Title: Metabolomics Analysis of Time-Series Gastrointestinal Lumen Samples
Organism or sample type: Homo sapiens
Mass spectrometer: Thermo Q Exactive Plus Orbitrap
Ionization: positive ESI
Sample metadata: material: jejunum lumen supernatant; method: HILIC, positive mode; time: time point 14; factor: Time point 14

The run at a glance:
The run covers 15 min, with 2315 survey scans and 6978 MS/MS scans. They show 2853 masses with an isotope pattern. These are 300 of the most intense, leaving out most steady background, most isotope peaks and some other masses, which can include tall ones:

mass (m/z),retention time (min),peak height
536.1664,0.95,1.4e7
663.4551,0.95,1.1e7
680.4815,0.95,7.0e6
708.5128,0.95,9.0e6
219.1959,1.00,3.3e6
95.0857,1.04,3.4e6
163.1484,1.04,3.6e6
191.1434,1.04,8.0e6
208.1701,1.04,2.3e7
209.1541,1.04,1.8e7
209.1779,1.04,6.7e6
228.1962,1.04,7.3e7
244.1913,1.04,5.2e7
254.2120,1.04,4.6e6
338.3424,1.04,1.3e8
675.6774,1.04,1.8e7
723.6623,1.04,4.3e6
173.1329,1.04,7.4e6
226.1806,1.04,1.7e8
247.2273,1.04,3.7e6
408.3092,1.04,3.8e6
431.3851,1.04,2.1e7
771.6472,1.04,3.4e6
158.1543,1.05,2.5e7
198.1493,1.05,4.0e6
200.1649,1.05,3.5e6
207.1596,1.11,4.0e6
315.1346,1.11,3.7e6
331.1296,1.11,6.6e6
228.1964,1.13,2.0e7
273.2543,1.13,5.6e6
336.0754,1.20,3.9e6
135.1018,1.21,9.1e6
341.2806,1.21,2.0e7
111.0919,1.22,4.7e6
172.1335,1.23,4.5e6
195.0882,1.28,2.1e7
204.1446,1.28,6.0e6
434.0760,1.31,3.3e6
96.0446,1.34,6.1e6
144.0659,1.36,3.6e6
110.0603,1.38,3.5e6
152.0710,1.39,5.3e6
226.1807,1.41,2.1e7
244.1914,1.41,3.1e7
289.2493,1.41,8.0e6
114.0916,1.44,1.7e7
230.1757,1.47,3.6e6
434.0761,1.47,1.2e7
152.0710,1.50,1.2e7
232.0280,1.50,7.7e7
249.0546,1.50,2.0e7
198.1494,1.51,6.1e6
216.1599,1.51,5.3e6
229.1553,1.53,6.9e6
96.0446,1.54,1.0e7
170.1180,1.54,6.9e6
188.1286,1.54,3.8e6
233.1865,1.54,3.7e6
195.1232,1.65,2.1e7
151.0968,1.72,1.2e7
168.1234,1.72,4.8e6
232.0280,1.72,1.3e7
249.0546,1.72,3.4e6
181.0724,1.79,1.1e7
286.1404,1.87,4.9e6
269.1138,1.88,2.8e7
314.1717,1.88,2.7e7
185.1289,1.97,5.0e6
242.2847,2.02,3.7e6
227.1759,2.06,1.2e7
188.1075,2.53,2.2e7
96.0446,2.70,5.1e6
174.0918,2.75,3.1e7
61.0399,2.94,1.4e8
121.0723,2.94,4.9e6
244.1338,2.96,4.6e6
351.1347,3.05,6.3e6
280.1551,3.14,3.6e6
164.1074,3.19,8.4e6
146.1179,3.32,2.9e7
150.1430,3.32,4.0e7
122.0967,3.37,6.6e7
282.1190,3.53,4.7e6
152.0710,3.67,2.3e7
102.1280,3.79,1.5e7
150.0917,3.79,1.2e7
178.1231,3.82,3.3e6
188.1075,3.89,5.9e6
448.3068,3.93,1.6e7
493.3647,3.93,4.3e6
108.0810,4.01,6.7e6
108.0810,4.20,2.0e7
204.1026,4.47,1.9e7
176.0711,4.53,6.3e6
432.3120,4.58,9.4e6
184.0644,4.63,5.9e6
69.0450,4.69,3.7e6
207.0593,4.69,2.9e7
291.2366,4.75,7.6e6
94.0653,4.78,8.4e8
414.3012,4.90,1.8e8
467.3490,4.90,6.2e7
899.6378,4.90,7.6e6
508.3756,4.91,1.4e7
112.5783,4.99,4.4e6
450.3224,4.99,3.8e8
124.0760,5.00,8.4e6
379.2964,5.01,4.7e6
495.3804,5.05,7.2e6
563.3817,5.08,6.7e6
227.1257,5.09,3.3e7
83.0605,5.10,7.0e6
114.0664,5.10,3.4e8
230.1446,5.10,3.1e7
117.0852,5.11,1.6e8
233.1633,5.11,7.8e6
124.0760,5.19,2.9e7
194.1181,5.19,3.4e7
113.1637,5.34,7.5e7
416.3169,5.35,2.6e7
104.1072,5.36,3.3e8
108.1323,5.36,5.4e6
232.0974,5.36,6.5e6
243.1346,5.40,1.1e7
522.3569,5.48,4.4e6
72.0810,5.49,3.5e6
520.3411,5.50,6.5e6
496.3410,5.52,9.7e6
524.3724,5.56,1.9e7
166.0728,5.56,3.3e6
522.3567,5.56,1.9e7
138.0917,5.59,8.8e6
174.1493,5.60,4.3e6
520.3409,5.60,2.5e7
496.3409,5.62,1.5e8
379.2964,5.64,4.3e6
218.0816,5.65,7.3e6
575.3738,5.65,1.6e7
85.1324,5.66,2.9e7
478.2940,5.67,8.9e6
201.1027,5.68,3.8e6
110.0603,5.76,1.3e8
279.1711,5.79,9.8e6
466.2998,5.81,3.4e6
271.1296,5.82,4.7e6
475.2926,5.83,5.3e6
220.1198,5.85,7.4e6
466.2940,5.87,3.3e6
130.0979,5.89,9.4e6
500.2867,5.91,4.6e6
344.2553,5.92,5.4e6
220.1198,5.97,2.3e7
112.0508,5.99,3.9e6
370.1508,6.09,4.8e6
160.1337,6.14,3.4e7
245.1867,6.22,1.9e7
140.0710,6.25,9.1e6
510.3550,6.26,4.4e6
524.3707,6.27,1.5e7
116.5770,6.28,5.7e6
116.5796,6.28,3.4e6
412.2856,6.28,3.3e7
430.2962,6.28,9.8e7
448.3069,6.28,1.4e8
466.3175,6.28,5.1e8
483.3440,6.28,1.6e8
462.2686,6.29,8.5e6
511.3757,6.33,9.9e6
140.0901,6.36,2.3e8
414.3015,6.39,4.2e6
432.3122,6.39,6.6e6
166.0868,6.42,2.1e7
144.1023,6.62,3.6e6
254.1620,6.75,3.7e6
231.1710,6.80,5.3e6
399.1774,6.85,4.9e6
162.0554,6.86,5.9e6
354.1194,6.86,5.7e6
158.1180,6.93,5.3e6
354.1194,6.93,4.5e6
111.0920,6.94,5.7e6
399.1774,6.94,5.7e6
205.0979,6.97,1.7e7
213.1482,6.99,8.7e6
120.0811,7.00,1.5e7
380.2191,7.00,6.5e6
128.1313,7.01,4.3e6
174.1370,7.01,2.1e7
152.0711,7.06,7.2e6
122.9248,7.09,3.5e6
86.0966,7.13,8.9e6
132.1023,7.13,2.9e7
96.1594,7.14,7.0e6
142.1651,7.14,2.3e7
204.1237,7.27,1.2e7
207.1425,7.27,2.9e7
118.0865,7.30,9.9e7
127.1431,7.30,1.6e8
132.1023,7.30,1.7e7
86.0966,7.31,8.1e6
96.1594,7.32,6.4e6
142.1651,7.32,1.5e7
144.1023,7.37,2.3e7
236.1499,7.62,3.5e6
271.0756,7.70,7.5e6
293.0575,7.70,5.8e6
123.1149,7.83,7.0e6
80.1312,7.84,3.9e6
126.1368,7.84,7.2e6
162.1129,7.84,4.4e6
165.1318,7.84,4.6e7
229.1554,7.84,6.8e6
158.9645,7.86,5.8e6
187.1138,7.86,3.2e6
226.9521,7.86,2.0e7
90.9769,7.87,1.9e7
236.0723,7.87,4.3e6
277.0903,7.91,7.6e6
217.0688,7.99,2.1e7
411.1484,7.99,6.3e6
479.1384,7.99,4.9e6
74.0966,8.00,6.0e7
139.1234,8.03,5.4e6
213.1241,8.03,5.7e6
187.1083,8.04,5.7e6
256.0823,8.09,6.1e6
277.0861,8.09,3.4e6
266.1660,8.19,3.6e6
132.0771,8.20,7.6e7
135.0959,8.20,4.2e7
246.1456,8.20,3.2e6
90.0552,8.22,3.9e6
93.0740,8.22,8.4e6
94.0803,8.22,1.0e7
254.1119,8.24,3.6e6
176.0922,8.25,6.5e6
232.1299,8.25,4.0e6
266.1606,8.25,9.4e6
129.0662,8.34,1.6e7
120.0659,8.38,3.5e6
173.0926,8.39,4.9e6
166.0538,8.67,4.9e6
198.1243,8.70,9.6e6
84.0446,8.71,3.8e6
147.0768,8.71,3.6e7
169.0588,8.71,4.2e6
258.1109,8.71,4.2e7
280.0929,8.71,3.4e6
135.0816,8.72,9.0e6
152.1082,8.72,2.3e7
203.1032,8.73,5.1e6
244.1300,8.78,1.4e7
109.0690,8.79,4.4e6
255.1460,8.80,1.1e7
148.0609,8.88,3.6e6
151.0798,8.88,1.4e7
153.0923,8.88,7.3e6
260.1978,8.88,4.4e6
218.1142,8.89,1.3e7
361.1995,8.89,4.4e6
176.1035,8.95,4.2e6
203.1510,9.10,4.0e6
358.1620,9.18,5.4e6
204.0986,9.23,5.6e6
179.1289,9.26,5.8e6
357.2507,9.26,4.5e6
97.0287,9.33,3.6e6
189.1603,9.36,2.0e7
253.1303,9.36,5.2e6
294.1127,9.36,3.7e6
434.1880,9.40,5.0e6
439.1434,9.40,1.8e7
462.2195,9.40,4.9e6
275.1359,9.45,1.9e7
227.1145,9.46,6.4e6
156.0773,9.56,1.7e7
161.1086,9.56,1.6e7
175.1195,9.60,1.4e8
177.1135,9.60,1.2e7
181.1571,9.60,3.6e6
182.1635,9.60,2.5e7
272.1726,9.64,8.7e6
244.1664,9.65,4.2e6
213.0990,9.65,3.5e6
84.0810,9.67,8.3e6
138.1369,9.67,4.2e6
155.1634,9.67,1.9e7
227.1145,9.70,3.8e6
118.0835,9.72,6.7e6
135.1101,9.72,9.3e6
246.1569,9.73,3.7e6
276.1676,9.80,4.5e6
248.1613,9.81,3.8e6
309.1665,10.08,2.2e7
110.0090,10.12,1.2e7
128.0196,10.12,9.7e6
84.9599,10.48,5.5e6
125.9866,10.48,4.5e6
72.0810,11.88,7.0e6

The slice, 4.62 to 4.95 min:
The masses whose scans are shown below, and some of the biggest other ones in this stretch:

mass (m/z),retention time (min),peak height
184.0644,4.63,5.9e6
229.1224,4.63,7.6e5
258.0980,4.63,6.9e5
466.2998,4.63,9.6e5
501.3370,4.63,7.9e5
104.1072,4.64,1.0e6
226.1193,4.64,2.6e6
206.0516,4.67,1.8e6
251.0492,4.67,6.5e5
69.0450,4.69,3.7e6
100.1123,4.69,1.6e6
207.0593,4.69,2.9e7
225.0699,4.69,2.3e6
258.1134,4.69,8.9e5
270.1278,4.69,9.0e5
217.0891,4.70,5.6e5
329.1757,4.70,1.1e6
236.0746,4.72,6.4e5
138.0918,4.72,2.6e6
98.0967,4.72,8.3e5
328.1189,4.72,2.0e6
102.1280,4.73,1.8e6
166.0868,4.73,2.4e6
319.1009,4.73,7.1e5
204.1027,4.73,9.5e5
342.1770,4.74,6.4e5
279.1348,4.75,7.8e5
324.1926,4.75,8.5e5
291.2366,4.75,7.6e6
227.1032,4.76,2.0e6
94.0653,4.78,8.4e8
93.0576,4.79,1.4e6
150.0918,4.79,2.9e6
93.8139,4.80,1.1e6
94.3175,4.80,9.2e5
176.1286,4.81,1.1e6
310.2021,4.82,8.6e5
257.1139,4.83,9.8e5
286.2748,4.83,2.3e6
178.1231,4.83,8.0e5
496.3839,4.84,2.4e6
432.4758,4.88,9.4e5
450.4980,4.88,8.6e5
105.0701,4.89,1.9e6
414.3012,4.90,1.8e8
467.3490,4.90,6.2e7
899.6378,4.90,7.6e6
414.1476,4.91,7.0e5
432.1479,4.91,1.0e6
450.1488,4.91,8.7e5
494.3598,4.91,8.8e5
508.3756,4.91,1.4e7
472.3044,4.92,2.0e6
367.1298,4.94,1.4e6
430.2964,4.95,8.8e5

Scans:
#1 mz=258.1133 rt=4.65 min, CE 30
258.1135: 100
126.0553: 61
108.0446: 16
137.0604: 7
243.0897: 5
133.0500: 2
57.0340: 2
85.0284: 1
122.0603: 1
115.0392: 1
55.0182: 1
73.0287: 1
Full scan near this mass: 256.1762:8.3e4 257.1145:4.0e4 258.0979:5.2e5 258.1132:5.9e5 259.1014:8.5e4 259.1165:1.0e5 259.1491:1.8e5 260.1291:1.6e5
Ion C15H16NO3+, likely [M+H]+ of C15H15NO3; structure open. (p = 0.82).
Peak formulas, by exact mass:
  258.1135 C15H16NO3+ (precursor)
  137.0604 C8H9O2+ (loss of C7H7NO)
  126.0553 C6H8NO2+ (loss of C9H8O)
  108.0446 C6H6NO+ (loss of C9H10O2)

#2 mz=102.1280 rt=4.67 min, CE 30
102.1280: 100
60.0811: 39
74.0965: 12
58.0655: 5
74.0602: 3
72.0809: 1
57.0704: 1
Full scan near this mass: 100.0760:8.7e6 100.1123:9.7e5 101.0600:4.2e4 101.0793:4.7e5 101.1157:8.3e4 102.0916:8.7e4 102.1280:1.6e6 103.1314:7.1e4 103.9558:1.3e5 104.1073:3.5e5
Composition C6H16N+; not identified further. (p = 1.00). Class: Organonitrogen compounds.
Peak formulas, by exact mass:
  102.1280 C6H16N+ (precursor)
  74.0965 C4H12N+ (loss of C2H4)
  60.0811 C3H10N+ (loss of C3H6)
  58.0655 C3H8N+ (loss of C3H8)

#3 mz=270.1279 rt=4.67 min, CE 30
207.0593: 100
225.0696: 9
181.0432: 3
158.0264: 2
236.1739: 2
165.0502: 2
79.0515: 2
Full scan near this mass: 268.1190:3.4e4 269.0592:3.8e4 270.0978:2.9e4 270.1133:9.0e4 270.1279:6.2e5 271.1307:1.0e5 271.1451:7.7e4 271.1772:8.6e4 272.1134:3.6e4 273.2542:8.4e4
Ion C12H20N3O2S+; neutral C12H19N3O2S, RDBE 5; structure open.
Peak formulas, by exact mass:
  225.0696 C10H13N2O2S+ (loss of C2H7N)
  207.0593 C10H11N2OS+

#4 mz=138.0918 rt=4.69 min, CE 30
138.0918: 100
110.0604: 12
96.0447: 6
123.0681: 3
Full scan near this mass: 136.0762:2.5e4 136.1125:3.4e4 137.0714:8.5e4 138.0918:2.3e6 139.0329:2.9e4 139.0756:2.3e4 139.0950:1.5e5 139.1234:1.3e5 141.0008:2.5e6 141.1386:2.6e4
Ion C8H12NO+, likely [M+H]+ of C8H11NO; structure open. (p = 0.83).
Ranked candidates for C8H11NO [M+H]+:
  2-Ethyl-3-hydroxy-6-methylpyridine, CCc1nc(C)ccc1O (0.09)
  2-propan-2-ylpyridin-3-ol, CC(C)c1ncccc1O (0.03)
  none of these (0.88)
Peak formulas, by exact mass:
  138.0918 C8H12NO+ (precursor)
  123.0681 C7H9NO+•
  110.0604 C6H8NO+ (loss of C2H4)
  96.0447 C5H6NO+ (loss of C3H6)

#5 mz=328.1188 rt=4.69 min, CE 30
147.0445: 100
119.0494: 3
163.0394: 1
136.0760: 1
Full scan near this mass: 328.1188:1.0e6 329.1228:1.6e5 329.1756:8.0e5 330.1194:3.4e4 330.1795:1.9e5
Composition C18H18NO5+; not identified further. (p = 0.99).
Peak formulas, by exact mass:
  147.0445 C9H7O2+ (loss of C9H11NO3)

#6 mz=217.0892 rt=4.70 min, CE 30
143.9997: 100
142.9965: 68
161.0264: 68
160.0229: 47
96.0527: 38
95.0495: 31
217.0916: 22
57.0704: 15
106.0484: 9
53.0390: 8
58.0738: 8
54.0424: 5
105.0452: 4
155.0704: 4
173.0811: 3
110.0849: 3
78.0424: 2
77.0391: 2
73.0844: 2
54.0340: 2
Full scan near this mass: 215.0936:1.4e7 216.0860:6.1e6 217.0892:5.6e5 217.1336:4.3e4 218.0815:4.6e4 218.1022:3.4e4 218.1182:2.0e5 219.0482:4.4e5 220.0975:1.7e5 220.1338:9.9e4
Probably not a sample metabolite as such: magnesium adduct ion, MgC4H16N3O4Na+. (p = 0.55)

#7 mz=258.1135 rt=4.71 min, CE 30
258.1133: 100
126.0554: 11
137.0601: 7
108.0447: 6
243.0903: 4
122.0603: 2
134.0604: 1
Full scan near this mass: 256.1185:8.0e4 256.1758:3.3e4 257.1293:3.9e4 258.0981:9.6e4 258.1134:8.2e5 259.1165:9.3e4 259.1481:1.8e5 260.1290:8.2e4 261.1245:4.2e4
Ion C15H16NO3+, likely [M+H]+ of C15H15NO3; structure open. (p = 0.88).
Peak formulas, by exact mass:
  258.1133 C15H16NO3+ (precursor)
  243.0903 C14H13NO3+•
  137.0601 C8H9O2+ (loss of C7H7NO)
  134.0604 C8H8NO+ (loss of C7H8O2)
  126.0554 C6H8NO2+ (loss of C9H8O)
  122.0603 C7H8NO+ (loss of C8H8O2)
  108.0447 C6H6NO+ (loss of C9H10O2)

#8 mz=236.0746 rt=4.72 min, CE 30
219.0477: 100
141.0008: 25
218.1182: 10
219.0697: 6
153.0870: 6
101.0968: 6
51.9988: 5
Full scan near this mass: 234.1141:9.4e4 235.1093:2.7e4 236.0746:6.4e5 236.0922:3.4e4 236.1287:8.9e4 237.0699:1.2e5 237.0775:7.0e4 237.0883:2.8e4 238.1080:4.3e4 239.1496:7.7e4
Likely Diphenylsulfone, O=S(=O)(c1ccccc1)c1ccccc1 or a close isomer (C12H10O2S, [M+NH4]+). (p = 0.78).
Ranked candidates for C12H10O2S [M+NH4]+:
  Diphenylsulfone, O=S(=O)(c1ccccc1)c1ccccc1 (0.39)
  none of these (0.61)
Peak formulas, by exact mass:
  219.0477 C12H11O2S+ (loss of NH3)
  141.0008 C6H5O2S+ (loss of C6H9N)

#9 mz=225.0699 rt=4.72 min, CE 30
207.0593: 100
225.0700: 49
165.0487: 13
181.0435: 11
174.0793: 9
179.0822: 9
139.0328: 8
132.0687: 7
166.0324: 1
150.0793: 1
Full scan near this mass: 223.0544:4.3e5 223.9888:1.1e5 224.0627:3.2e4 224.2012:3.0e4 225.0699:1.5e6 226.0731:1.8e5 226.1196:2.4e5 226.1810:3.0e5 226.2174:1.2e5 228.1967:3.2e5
Ion C10H13N2O2S+, likely [M+H]+ of C10H12N2O2S; structure open. (p = 0.72). Class: Benzothiazines.
Peak formulas, by exact mass:
  225.0700 C10H13N2O2S+ (precursor)
  207.0593 C10H11N2OS+ (loss of H2O)
  181.0435 C8H9N2OS+ (loss of C2H4O)
  179.0822 C9H11N2O2+ (loss of CH2S)
  165.0487 C8H9N2S+ (loss of C2H4O2)
  139.0328 C6H7N2S+ (loss of C4H6O2)

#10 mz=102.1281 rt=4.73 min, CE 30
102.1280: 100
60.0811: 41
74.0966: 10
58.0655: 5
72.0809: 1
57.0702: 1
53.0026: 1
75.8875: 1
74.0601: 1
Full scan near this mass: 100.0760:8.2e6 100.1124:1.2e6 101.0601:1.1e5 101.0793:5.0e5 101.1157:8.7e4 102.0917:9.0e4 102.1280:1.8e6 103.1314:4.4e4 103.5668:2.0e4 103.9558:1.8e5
Composition C6H16N+; not identified further. (p = 1.00). Class: Organonitrogen compounds.
Peak formulas, by exact mass:
  102.1280 C6H16N+ (precursor)
  74.0966 C4H12N+ (loss of C2H4)
  60.0811 C3H10N+ (loss of C3H6)
  58.0655 C3H8N+ (loss of C3H8)

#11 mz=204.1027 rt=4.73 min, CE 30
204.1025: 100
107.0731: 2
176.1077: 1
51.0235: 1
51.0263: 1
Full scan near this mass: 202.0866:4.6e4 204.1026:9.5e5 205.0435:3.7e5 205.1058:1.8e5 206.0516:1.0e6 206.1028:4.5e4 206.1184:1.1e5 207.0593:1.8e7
Composition C12H14NO2+; not identified further. (p = 0.98).
Peak formulas, by exact mass:
  204.1025 C12H14NO2+ (precursor)
  176.1077 C11H14NO+ (loss of CO)
  107.0731 C7H9N+•
  51.0235 C4H3+ (loss of C8H11NO2)

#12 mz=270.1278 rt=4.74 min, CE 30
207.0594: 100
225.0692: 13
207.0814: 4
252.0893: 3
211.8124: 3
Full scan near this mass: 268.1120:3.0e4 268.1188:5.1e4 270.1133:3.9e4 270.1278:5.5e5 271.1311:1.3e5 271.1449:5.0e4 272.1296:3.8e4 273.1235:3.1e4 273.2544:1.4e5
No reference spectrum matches. Tentative formulas, best first: C12H20N3O2S+, score 0.76. Top candidate: [M+H]+ of C12H19N3O2S. Assuming C12H20N3O2S+: fragment formulas: 225.0692 C10H13N2O2S+, 207.0594 C10H11N2OS+. Precursor loses C2H7N to 225.0692.

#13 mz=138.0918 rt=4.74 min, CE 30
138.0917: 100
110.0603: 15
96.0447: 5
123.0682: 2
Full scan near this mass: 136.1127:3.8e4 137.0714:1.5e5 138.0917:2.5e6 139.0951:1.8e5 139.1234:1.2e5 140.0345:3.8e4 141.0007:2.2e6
Ion C8H12NO+, likely [M+H]+ of C8H11NO; structure open. (p = 0.83).
Ranked candidates for C8H11NO [M+H]+:
  2-Ethyl-3-hydroxy-6-methylpyridine, CCc1nc(C)ccc1O (0.09)
  2-propan-2-ylpyridin-3-ol, CC(C)c1ncccc1O (0.03)
  none of these (0.88)
Peak formulas, by exact mass:
  138.0917 C8H12NO+ (precursor)
  123.0682 C7H9NO+•
  110.0603 C6H8NO+ (loss of C2H4)
  96.0447 C5H6NO+ (loss of C3H6)

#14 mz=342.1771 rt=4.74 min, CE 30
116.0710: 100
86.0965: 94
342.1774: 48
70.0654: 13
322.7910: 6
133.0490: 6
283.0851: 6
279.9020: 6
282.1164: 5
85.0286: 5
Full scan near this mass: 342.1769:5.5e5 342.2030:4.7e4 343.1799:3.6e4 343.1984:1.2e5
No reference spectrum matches. Tentative formulas, best first: C13H28NO9+, score 0.60. Assuming C13H28NO9+: peaks explained: 133.0490 C5H9O4+, 85.0286 C4H5O2+.

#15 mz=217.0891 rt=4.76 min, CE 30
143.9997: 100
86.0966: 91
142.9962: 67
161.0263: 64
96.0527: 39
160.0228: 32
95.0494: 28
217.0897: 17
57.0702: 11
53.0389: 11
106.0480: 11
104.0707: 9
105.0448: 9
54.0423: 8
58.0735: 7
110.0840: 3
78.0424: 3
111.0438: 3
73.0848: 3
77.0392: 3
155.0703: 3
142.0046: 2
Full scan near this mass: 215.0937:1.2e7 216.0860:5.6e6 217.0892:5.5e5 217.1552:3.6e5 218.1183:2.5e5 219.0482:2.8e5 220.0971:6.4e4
Probably not a sample metabolite as such: magnesium adduct ion, MgC4H16N3O4Na+. (p = 0.55)

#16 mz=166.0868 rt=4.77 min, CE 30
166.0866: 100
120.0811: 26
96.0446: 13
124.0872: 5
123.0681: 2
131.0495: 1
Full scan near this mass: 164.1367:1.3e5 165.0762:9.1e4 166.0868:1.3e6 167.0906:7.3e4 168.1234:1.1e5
Ion C9H12NO2+, likely [M+H]+ of C9H11NO2; structure open. (p = 0.79).
Ranked candidates for C9H11NO2 [M+H]+:
  Phenylalanine, NC(Cc1ccccc1)C(=O)O (0.38)
  2,3,5,6-tetrahydro-1H-indole-2-carboxylic acid, O=C(O)C1CC2=CCCC=C2N1 (0.04)
  none of these (0.58)
Peak formulas, by exact mass:
  166.0866 C9H12NO2+ (precursor)
  120.0811 C8H10N+ (loss of CH2O2)
  96.0446 C5H6NO+ (loss of C4H6O)

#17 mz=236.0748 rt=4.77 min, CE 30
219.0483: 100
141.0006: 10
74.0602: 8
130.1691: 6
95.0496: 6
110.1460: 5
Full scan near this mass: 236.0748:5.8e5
Best structure, with high confidence: Diphenylsulfone, O=S(=O)(c1ccccc1)c1ccccc1 (C12H10O2S, [M+NH4]+). (p = 0.94). Class: Benzene and substituted derivatives.
Ranked candidates for C12H10O2S [M+NH4]+:
  Diphenylsulfone, O=S(=O)(c1ccccc1)c1ccccc1 (0.94)
  none of these (0.06)
Peak formulas, by exact mass:
  219.0483 C12H11O2S+ (loss of NH3)
  141.0006 C6H5O2S+ (*S(=O)(=O)c1ccccc1)
  95.0496 C6H7O+ (loss of C6H7NOS)

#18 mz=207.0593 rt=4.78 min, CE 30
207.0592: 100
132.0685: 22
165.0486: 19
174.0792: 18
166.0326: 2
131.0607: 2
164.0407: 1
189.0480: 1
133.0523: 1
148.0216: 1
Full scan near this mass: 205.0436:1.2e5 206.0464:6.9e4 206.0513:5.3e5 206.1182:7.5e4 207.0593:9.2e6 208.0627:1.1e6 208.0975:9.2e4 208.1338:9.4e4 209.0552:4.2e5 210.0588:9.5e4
Comes out with scan 9, and together they fit one molecule, C10H12N2O2S, as [M+H]+ there and [M+H-H2O]+ here. The ion is then C10H11N2OS+.
Peak formulas, by exact mass:
  207.0592 C10H11N2OS+ (precursor)
  189.0480 C10H9N2S+ (loss of H2O)
  174.0792 C10H10N2O+•
  166.0326 C8H8NOS+ (loss of C2H3N)
  165.0486 C8H9N2S+ (loss of C2H2O)
  132.0685 C8H8N2+•
  131.0607 C8H7N2+ (loss of C2H4OS)

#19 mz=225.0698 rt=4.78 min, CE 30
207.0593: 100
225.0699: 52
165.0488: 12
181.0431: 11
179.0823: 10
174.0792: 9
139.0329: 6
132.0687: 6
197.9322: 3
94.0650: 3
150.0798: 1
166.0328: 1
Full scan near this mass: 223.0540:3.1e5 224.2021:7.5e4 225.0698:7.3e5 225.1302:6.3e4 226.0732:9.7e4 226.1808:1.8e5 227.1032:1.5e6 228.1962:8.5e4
Ion C10H13N2O2S+, likely [M+H]+ of C10H12N2O2S; structure open. (p = 0.72). Class: Benzothiazines.
Peak formulas, by exact mass:
  225.0699 C10H13N2O2S+ (precursor)
  207.0593 C10H11N2OS+ (loss of H2O)
  181.0431 C8H9N2OS+ (loss of C2H4O)
  179.0823 C9H11N2O2+ (loss of CH2S)
  165.0488 C8H9N2S+ (loss of C2H4O2)
  139.0329 C6H7N2S+ (loss of C4H6O2)

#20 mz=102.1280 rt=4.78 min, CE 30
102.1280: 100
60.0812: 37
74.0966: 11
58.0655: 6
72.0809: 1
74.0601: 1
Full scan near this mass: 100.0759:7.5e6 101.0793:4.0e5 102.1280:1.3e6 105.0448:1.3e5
Composition C6H16N+; not identified further. (p = 1.00). Class: Organonitrogen compounds.
Peak formulas, by exact mass:
  102.1280 C6H16N+ (precursor)
  74.0966 C4H12N+ (loss of C2H4)
  60.0812 C3H10N+ (loss of C3H6)
  58.0655 C3H8N+ (loss of C3H8)

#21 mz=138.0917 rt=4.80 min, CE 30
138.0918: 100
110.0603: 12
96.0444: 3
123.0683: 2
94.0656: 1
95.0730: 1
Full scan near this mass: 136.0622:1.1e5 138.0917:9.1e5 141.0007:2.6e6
Ion C8H12NO+, likely [M+H]+ of C8H11NO; structure open. (p = 0.83).
Ranked candidates for C8H11NO [M+H]+:
  2-Ethyl-3-hydroxy-6-methylpyridine, CCc1nc(C)ccc1O (0.09)
  2-propan-2-ylpyridin-3-ol, CC(C)c1ncccc1O (0.03)
  none of these (0.88)
Peak formulas, by exact mass:
  138.0918 C8H12NO+ (precursor)
  123.0683 C7H9NO+•
  110.0603 C6H8NO+ (loss of C2H4)
  96.0444 C5H6NO+ (loss of C3H6)
  94.0656 C6H8N+ (loss of C2H4O)

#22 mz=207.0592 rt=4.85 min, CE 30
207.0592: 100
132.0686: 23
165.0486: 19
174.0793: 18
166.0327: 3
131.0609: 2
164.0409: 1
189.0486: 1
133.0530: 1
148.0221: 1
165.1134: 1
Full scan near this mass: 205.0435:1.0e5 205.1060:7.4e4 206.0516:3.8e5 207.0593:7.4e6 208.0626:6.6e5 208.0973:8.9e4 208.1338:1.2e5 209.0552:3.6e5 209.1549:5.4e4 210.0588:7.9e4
Comes out with scan 9, and the two masses fit one molecule, C10H12N2O2S, as [M+H]+ there and [M+H-H2O]+ here. The ion is then C10H11N2OS+.
Peak formulas, by exact mass:
  207.0592 C10H11N2OS+ (precursor)
  189.0486 C10H9N2S+ (loss of H2O)
  174.0793 C10H10N2O+•
  166.0327 C8H8NOS+ (loss of C2H3N)
  165.0486 C8H9N2S+ (loss of C2H2O)
  132.0686 C8H8N2+•
  131.0609 C8H7N2+ (loss of C2H4OS)

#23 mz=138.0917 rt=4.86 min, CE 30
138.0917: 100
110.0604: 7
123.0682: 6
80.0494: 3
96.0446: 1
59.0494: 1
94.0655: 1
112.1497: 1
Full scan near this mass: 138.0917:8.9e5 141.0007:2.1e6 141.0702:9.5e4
Ion C8H12NO+, likely [M+H]+ of C8H11NO; structure open. (p = 0.80).
Ranked candidates for C8H11NO [M+H]+:
  2-Ethyl-3-hydroxy-6-methylpyridine, CCc1nc(C)ccc1O (0.09)
  2-propan-2-ylpyridin-3-ol, CC(C)c1ncccc1O (0.03)
  none of these (0.88)
Peak formulas, by exact mass:
  138.0917 C8H12NO+ (precursor)
  123.0682 C7H9NO+•
  110.0604 C6H8NO+ (loss of C2H4)
  96.0446 C5H6NO+ (loss of C3H6)
  94.0655 C6H8N+ (loss of C2H4O)
  80.0494 C5H6N+ (loss of C3H6O)
  59.0494 C3H7O+ (loss of C5H5N)

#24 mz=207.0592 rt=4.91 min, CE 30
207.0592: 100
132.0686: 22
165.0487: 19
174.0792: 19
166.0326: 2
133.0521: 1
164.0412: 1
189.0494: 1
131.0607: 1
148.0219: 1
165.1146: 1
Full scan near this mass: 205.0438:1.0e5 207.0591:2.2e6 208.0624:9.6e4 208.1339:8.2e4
Elutes with scan 9, and the two masses fit one molecule, C10H12N2O2S, as [M+H]+ there and [M+H-H2O]+ here. So this ion is probably C10H11N2OS+.
Peak formulas, by exact mass:
  207.0592 C10H11N2OS+ (precursor)
  189.0494 C10H9N2S+ (loss of H2O)
  174.0792 C10H10N2O+•
  166.0326 C8H8NOS+ (loss of C2H3N)
  165.0487 C8H9N2S+ (loss of C2H2O)
  148.0219 C8H6NS+ (loss of C2H5NO)
  132.0686 C8H8N2+•
  131.0607 C8H7N2+ (loss of C2H4OS)

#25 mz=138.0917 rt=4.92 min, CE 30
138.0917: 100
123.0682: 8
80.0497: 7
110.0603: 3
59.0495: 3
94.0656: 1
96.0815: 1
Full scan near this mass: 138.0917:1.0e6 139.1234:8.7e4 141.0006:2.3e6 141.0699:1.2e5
Composition C8H12NO+; not identified further. (p = 1.00).
Peak formulas, by exact mass:
  138.0917 C8H12NO+ (precursor)
  123.0682 C7H9NO+•
  110.0603 C6H8NO+ (loss of C2H4)
  96.0815 C6H10N+ (loss of C2H2O)
  94.0656 C6H8N+ (loss of C2H4O)
  80.0497 C5H6N+ (loss of C3H6O)
  59.0495 C3H7O+ (loss of C5H5N)

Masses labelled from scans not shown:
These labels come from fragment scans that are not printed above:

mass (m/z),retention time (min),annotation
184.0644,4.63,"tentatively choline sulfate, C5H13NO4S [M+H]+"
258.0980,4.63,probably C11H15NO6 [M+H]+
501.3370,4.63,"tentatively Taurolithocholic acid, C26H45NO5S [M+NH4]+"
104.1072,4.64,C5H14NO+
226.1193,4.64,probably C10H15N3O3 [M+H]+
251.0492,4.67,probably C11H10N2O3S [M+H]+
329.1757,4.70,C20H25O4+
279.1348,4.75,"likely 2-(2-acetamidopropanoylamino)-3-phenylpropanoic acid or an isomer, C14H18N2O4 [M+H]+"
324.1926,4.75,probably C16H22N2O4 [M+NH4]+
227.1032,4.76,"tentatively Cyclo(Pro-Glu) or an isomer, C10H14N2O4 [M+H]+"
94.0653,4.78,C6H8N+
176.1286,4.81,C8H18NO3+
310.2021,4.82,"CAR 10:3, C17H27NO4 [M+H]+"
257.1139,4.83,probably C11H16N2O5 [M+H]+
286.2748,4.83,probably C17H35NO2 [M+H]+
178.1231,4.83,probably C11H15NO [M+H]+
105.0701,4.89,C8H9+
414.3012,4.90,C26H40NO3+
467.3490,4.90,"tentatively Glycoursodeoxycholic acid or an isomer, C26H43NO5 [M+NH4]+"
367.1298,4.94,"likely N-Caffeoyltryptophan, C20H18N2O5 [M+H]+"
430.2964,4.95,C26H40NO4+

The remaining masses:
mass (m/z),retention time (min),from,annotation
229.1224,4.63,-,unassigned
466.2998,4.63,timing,probably [M+H-H2O]+ of the molecule that gives 501.3370 (tentatively Taurolithocholic acid)
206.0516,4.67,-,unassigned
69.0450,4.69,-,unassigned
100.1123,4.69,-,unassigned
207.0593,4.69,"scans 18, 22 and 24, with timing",probably [M+H-H2O]+ of the molecule that gives 225.0699 (C10H12N2O2S)
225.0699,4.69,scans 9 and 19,probably C10H12N2O2S [M+H]+
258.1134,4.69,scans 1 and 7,probably C15H15NO3 [M+H]+
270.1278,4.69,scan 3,C12H20N3O2S+
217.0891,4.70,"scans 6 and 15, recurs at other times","probably a magnesium adduct ion (perhaps background, or a peak's tail)"
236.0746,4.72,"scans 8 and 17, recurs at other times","likely Diphenylsulfone or an isomer, C12H10O2S [M+NH4]+, usually a lab contaminant (perhaps background, or a peak's tail)"
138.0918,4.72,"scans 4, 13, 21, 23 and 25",probably C8H11NO [M+H]+
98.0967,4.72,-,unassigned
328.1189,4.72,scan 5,C18H18NO5+
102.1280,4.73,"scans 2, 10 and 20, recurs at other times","C6H16N+ (perhaps background, or a peak's tail)"
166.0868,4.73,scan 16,probably C9H11NO2 [M+H]+
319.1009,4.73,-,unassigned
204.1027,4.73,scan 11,C12H14NO2+
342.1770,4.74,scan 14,unassigned
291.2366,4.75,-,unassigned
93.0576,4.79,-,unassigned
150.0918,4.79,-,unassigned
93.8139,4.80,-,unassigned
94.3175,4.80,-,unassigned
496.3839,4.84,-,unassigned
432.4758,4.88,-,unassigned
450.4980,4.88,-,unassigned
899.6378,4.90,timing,probably [2M+H]+ of the molecule that gives 467.3490 (tentatively Glycoursodeoxycholic acid or an isomer)
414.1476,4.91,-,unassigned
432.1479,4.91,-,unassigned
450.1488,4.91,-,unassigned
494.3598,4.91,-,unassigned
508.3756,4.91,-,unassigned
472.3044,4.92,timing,probably [M+Na]+ of the molecule that gives 467.3490 (tentatively Glycoursodeoxycholic acid or an isomer)

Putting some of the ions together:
- At 4.63 min, 2 masses probably come from one molecule, tentatively Taurolithocholic acid (C26H45NO5S): 501.3370 [M+NH4]+ and 466.2998 [M+H-H2O]+.
- At 4.69 min, 2 masses probably come from one molecule, C10H12N2O2S: 225.0699 [M+H]+ and 207.0593 [M+H-H2O]+.
- At 4.90 min, 3 masses probably come from one molecule, tentatively Glycoursodeoxycholic acid or an isomer (C26H43NO5): 467.3490 [M+NH4]+, 472.3044 [M+Na]+ and 899.6378 [2M+H]+.